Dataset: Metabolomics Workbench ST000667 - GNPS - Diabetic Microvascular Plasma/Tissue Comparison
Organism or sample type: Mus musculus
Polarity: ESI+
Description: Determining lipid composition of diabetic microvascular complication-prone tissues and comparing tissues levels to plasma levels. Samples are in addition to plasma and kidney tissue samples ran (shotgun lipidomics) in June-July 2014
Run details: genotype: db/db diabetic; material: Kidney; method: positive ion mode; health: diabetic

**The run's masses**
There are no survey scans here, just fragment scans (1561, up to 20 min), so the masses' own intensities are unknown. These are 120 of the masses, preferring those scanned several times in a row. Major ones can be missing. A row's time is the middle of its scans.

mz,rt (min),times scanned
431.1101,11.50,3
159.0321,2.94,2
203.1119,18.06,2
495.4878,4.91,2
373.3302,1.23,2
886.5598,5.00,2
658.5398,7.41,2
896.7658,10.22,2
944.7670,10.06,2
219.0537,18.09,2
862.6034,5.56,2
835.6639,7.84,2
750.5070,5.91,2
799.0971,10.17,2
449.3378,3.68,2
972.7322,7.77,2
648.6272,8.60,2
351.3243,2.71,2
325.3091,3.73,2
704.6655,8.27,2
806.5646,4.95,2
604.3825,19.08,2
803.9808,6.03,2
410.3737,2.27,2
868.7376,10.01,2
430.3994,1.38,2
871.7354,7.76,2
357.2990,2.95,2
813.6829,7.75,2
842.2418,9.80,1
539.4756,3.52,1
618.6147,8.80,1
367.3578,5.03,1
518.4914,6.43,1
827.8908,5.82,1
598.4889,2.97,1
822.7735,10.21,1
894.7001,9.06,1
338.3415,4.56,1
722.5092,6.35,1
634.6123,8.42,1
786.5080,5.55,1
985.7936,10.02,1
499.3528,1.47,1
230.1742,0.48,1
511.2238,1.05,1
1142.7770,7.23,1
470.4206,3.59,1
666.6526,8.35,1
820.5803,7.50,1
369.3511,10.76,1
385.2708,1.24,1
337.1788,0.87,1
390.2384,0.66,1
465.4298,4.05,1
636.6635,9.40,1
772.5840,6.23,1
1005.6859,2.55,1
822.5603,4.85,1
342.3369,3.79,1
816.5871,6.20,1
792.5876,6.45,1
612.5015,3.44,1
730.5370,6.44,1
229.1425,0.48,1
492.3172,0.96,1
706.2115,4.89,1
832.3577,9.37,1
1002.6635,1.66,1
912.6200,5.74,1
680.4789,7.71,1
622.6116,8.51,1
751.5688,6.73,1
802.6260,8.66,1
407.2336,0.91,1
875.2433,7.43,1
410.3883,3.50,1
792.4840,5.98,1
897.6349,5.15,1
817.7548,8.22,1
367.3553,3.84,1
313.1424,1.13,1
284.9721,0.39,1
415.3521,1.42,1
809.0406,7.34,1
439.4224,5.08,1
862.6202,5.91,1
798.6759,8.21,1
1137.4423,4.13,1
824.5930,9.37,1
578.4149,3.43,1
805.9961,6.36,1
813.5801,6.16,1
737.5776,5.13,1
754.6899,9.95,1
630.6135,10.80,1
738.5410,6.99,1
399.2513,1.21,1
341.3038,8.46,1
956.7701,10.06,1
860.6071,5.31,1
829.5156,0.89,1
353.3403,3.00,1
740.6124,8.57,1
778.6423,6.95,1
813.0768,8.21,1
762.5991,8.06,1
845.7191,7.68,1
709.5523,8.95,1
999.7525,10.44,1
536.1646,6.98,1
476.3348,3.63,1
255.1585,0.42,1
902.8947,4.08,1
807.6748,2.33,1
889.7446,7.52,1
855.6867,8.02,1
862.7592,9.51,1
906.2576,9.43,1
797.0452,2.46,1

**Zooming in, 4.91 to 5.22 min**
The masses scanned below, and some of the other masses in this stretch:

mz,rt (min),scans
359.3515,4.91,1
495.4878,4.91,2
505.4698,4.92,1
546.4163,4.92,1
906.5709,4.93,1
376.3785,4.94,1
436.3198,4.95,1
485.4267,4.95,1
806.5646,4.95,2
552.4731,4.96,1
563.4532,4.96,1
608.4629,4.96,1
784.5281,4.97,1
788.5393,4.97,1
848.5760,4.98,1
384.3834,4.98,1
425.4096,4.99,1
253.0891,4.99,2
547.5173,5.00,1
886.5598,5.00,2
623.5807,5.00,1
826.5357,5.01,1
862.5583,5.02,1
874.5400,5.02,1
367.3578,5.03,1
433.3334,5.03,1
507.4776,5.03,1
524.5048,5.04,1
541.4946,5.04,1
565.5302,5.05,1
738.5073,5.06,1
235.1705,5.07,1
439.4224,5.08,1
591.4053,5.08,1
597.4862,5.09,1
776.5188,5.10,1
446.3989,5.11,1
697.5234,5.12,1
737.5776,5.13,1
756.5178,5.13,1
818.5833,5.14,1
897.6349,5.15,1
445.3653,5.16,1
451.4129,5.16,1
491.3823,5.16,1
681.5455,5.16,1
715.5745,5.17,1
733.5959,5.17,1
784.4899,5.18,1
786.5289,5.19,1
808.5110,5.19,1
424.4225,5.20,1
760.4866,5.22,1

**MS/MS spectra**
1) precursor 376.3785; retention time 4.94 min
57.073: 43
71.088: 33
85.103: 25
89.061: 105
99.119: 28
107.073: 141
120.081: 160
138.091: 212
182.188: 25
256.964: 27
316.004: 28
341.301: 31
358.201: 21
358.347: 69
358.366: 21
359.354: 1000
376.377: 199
Tentatively 2-(2-octadecoxyethoxy)ethanol, CCCCCCCCCCCCCCCCCCOCCOCCO or a related isomer (C22H46O3, [M+NH4]+).
Assigned peaks:
- 359.354 = C22H47O3+ loss of NH3
- 376.377 = C22H50NO3+ precursor

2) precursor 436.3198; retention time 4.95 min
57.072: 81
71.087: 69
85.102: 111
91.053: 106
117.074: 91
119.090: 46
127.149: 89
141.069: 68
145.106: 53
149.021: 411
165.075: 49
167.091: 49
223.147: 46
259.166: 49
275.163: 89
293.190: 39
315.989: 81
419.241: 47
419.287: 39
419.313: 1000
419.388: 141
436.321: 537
By mass alone: 127.149 C9H19+, 85.102 C6H13+. No confident formula. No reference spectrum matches.

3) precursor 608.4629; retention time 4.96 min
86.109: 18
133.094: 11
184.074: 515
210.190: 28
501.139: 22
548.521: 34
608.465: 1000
Probably PC O-24:0, C32H66NO7P, as [M+H]+.
Assigned peaks:
- 184.074 = C5H15NO4P+
- 608.465 = C32H67NO7P+ precursor

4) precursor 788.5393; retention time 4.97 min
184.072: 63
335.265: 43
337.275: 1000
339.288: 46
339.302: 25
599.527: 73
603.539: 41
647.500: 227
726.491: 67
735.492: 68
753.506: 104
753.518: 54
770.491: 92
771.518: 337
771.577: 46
C42H79NO10P+; most likely C42H75O10P as [M+NH4]+. No structure assigned.
Assigned peaks:
- 184.072 = C5H15NO4P+
- 337.275 = C21H37O3+
- 339.288 = C21H39O3+
- 599.527 = C36H71O6+
- 603.539 = C39H71O4+
- 647.500 = C36H72O7P+
- 735.492 = C42H72O8P+ loss of 2 H2O + NH3
- 753.506 = C42H74O9P+ loss of H2O + NH3
- 771.518 = C42H76O10P+ loss of NH3

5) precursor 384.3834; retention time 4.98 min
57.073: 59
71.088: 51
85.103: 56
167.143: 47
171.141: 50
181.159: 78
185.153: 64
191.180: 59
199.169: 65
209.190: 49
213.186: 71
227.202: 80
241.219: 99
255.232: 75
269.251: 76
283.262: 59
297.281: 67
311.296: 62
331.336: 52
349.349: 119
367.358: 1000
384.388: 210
The ion is C24H50NO2+.
Assigned peaks:
- 167.143 = C11H19O+
- 181.159 = C12H21O+
- 185.153 = C11H21O2+
- 191.180 = C14H23+
- 199.169 = C12H23O2+
- 209.190 = C14H25O+
- 213.186 = C13H25O2+
- 227.202 = C14H27O2+
- 255.232 = C16H31O2+
- 283.262 = C18H35O2+
- 297.281 = C19H37O2+ loss of C5H13N
- 311.296 = C20H39O2+ loss of C4H11N
- 331.336 = C24H43+ loss of 2 H2O + NH3
- 349.349 = C24H45O+ loss of H2O + NH3
- 367.358 = C24H47O2+ loss of NH3
- 384.388 = C24H50NO2+ precursor

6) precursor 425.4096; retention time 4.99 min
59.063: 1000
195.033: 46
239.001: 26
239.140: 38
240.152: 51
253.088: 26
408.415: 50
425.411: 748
The ion is C26H53N2O2+. Another ion of the same compound would help confirm this. Some main peaks are unassigned, so the spectrum may be mixed.

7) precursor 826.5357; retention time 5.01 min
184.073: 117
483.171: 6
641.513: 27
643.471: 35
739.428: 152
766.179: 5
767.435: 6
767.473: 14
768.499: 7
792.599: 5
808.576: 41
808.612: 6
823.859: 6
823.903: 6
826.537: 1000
Best ion formula, uncertain: C48H77NO8P+. The call may need more than this one scan.

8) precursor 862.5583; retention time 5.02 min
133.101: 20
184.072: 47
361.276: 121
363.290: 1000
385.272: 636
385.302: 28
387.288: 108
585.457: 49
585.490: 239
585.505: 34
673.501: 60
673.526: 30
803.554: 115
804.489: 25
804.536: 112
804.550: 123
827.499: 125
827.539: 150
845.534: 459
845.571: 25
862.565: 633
Best ion formula, uncertain: C48H81NO10P+.
Assigned peaks:
- 363.290 = C23H39O3+
- 387.288 = C25H39O3+
- 585.490 = C38H65O4+
- 804.536 = C46H77O9P+•
- 804.550 = C46H79NO8P+ loss of C2H2O2
- 845.534 = C48H78O10P+ loss of NH3
- 862.565 = C48H81NO10P+ precursor

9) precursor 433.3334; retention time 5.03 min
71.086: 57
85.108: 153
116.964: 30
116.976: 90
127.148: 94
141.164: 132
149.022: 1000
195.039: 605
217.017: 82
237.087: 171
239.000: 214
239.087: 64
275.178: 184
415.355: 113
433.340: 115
By mass alone: 141.164 C10H21+, 127.148 C9H19+, 71.086 C5H11+. No confident formula. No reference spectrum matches.

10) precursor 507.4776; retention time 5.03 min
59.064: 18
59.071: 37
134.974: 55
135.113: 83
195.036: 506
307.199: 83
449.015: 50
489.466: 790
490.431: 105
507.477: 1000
Best ion formula, uncertain: C33H63O3+. Another ion of the same compound would help confirm this.
Assigned peaks:
- 489.466 = C33H61O2+ loss of H2O
- 507.477 = C33H63O3+ precursor

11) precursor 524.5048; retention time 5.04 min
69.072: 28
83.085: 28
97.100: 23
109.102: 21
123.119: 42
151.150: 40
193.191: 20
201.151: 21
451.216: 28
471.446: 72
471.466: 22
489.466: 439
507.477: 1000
The ion is C33H66NO3+.
Assigned peaks:
- 489.466 = C33H61O2+ loss of H2O + NH3
- 507.477 = C33H63O3+ loss of NH3
Candidates for C33H62O3 [M+NH4]+, with the chance of each:
- CCCCCCCCCCC=CCCCCCCCCCCCCCCCCC1C(=O)OC(C)C1O (in silico): 8%
- tritriacontane-14,17,20-trione, CCCCCCCCCCCCCC(=O)CCC(=O)CCC(=O)CCCCCCCCCCCCC: 4%
- CCCCCCCCCCCCCCCC(=O)CC(=O)CCCCCCCCC(=O)CCCCCC (in silico): 4%
- none of these: 84%

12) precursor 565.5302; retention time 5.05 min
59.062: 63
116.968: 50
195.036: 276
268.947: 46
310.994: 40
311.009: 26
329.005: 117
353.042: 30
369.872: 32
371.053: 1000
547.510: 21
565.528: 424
The ion is C35H69N2O3+. Another ion of the same compound would help confirm this. Some main peaks are unassigned, so the spectrum may be mixed.

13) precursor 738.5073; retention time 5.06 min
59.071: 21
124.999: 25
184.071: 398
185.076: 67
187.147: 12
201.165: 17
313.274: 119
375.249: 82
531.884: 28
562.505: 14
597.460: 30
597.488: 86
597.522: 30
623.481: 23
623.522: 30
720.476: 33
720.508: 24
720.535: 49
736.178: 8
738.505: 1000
Best ion formula, uncertain: C41H73NO8P+. Another ion of the same compound would help confirm this.

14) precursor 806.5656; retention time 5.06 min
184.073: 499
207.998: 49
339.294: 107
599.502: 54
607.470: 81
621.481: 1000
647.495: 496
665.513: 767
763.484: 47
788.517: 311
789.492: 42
Best ion formula, uncertain: C46H81NO8P+.
Assigned peaks:
- 184.073 = C5H15NO4P+
- 339.294 = C24H37N+•
- 599.502 = C39H67O4+
- 621.481 = C40H63NO4+•

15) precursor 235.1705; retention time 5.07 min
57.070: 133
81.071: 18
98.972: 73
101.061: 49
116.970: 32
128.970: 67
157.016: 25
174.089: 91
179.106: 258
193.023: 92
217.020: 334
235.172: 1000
By mass alone: 101.061 C5H9O2+, 81.071 C6H9+, 57.070 C4H9+. No confident formula. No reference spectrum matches.

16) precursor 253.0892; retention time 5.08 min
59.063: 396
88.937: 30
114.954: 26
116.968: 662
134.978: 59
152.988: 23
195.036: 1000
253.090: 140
The ion is C9H17O8+. May be an in-source fragment. Some main peaks are unassigned, so the spectrum may be mixed.

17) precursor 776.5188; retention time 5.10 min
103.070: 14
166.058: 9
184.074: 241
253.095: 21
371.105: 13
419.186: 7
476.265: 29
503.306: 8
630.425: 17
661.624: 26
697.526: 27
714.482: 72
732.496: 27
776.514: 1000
PC 36:7, C44H74NO8P, [M+H]+; phosphatidylcholine by its class-specific fragments.
Assigned peaks:
- 184.074 = C5H15NO4P+
- 714.482 = C42H69NO6P+ loss of C2H6O2
- 732.496 = C42H71NO7P+ loss of C2H4O
- 776.514 = C44H75NO8P+ precursor

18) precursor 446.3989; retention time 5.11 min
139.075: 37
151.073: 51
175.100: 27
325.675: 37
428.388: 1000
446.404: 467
The ion is C29H52NO2+.
Assigned peaks:
- 428.388 = C29H50NO+ loss of H2O
- 446.404 = C29H52NO2+ precursor

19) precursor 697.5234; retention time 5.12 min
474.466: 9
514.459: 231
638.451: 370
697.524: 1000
[M+Na]+ of SM 32:1;O2, C37H75N2O6P.
Assigned peaks:
- 514.459 = C32H61NNaO2+
- 638.451 = C34H66NNaO6P+ loss of C3H9N
- 697.524 = C37H75N2NaO6P+ precursor

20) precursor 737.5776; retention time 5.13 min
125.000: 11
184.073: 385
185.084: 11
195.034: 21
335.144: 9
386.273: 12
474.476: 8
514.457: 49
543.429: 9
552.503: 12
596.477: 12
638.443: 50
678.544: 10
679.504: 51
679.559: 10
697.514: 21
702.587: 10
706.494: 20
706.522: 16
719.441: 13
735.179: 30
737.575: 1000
C39H82N2O8P+; most likely C39H78NO8P as [M+NH4]+. No structure assigned.
Assigned peaks:
- 184.073 = C5H15NO4P+
- 679.504 = C35H72N2O8P+ loss of C4H10
- 737.575 = C39H82N2O8P+ precursor

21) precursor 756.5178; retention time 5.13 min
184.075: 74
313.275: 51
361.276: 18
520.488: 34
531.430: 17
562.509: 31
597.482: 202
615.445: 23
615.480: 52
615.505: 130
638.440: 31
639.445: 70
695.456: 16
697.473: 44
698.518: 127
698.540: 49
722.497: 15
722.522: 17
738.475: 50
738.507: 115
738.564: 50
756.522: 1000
Best ion formula, uncertain: C41H75NO9P+. Class: Glycerophospholipids.
Assigned peaks:
- 184.075 = C12H10NO+
- 313.275 = C19H37O3+
- 361.276 = C23H37O3+
- 697.473 = C38H68NO8P+•
- 738.507 = C41H73NO8P+ loss of H2O
- 756.522 = C41H75NO9P+ precursor

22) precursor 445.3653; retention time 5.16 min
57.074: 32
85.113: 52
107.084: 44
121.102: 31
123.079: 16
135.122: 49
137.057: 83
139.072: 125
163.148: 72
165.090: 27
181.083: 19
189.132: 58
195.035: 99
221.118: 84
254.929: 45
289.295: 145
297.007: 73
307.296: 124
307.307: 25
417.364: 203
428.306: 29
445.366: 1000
Best ion formula, uncertain: C29H49O3+. A better scan would help confirm this.

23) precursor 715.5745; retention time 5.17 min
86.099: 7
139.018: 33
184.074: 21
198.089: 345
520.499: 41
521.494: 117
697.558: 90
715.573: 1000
Candidate ion formulas, none certain: C41H79O9+, score 0.14. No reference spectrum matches.

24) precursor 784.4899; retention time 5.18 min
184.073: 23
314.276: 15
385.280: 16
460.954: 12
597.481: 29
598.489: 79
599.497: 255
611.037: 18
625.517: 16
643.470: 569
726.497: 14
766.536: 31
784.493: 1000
[M+H]+ of PE 40:10, C45H70NO8P (rule-based lipid annotation).

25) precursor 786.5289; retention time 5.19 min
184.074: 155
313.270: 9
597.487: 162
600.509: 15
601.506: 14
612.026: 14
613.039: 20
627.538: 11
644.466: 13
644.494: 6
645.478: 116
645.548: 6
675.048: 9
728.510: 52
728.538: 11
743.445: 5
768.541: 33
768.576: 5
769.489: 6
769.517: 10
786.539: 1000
The ion is C42H77NO10P+. Class: Glycerophospholipids.
Assigned peaks:
- 184.074 = C5H15NO4P+
- 600.509 = C35H71NO4P+
- 601.506 = C35H69O7+
- 627.538 = C41H71O4+
- 644.466 = C35H67NO7P+
- 645.478 = C39H65O7+

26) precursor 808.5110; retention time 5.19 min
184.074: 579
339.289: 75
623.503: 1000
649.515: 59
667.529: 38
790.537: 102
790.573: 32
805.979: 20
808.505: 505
[M+H]+ of PS 38:6, C44H74NO10P (rule-based lipid annotation).
Assigned peaks:
- 339.289 = C21H39O3+
- 808.505 = C44H75NO10P+ precursor

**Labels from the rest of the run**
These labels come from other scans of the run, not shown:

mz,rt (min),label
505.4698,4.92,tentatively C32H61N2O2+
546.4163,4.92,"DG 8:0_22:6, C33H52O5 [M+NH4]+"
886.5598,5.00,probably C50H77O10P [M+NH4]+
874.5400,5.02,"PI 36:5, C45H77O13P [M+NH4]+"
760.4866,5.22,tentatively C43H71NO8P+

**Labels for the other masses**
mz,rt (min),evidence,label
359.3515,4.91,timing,"probably [M+H]+ of the molecule that gives 376.3785 (tentatively 2-(2-octadecoxyethoxy)ethanol or an isomer), usually a lab contaminant"
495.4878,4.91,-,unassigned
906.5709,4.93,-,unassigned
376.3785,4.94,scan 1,"tentatively 2-(2-octadecoxyethoxy)ethanol or an isomer, C22H46O3 [M+NH4]+, usually a lab contaminant"
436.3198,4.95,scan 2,unassigned
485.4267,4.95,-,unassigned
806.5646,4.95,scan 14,tentatively C46H81NO8P+
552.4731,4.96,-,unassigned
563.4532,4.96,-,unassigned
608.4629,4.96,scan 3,"likely PC O-24:0, C32H66NO7P [M+H]+"
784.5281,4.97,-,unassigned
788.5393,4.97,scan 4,probably C42H75O10P [M+NH4]+
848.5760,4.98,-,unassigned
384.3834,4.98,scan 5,C24H50NO2+
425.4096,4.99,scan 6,probably C26H53N2O2+ (the spectrum may be mixed)
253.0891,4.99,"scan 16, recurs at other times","probably C9H17O8+ (the spectrum may be mixed) (perhaps background, or a peak's tail)"
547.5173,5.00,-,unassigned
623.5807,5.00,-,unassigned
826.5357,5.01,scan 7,tentatively C48H77NO8P+
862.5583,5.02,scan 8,tentatively C48H81NO10P+
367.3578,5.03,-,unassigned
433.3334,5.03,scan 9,unassigned
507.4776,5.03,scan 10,tentatively C33H63O3+
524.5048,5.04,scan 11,C33H66NO3+
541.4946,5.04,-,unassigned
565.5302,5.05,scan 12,probably C35H69N2O3+ (the spectrum may be mixed)
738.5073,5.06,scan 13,tentatively C41H73NO8P+
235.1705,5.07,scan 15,unassigned
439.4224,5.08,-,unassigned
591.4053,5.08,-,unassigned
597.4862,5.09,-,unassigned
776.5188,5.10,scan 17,"PC 36:7, C44H74NO8P [M+H]+"
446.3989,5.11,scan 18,C29H52NO2+
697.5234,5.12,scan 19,"SM 32:1;O2, C37H75N2O6P [M+Na]+"
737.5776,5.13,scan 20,probably C39H78NO8P [M+NH4]+
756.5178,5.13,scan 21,tentatively C41H75NO9P+
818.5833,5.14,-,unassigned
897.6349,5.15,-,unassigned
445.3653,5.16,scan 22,tentatively C29H49O3+
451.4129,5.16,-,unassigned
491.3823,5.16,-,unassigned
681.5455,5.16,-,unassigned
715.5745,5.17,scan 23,unassigned
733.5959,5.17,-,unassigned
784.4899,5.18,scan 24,"PE 40:10, C45H70NO8P [M+H]+"
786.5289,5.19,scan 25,C42H77NO10P+
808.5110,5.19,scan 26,"PS 38:6, C44H74NO10P [M+H]+"
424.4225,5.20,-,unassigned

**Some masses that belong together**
- At 4.94 min, 2 masses probably come from one molecule, tentatively 2-(2-octadecoxyethoxy)ethanol or an isomer (C22H46O3), usually a lab contaminant: 376.3785 [M+NH4]+ and 359.3515 [M+H]+.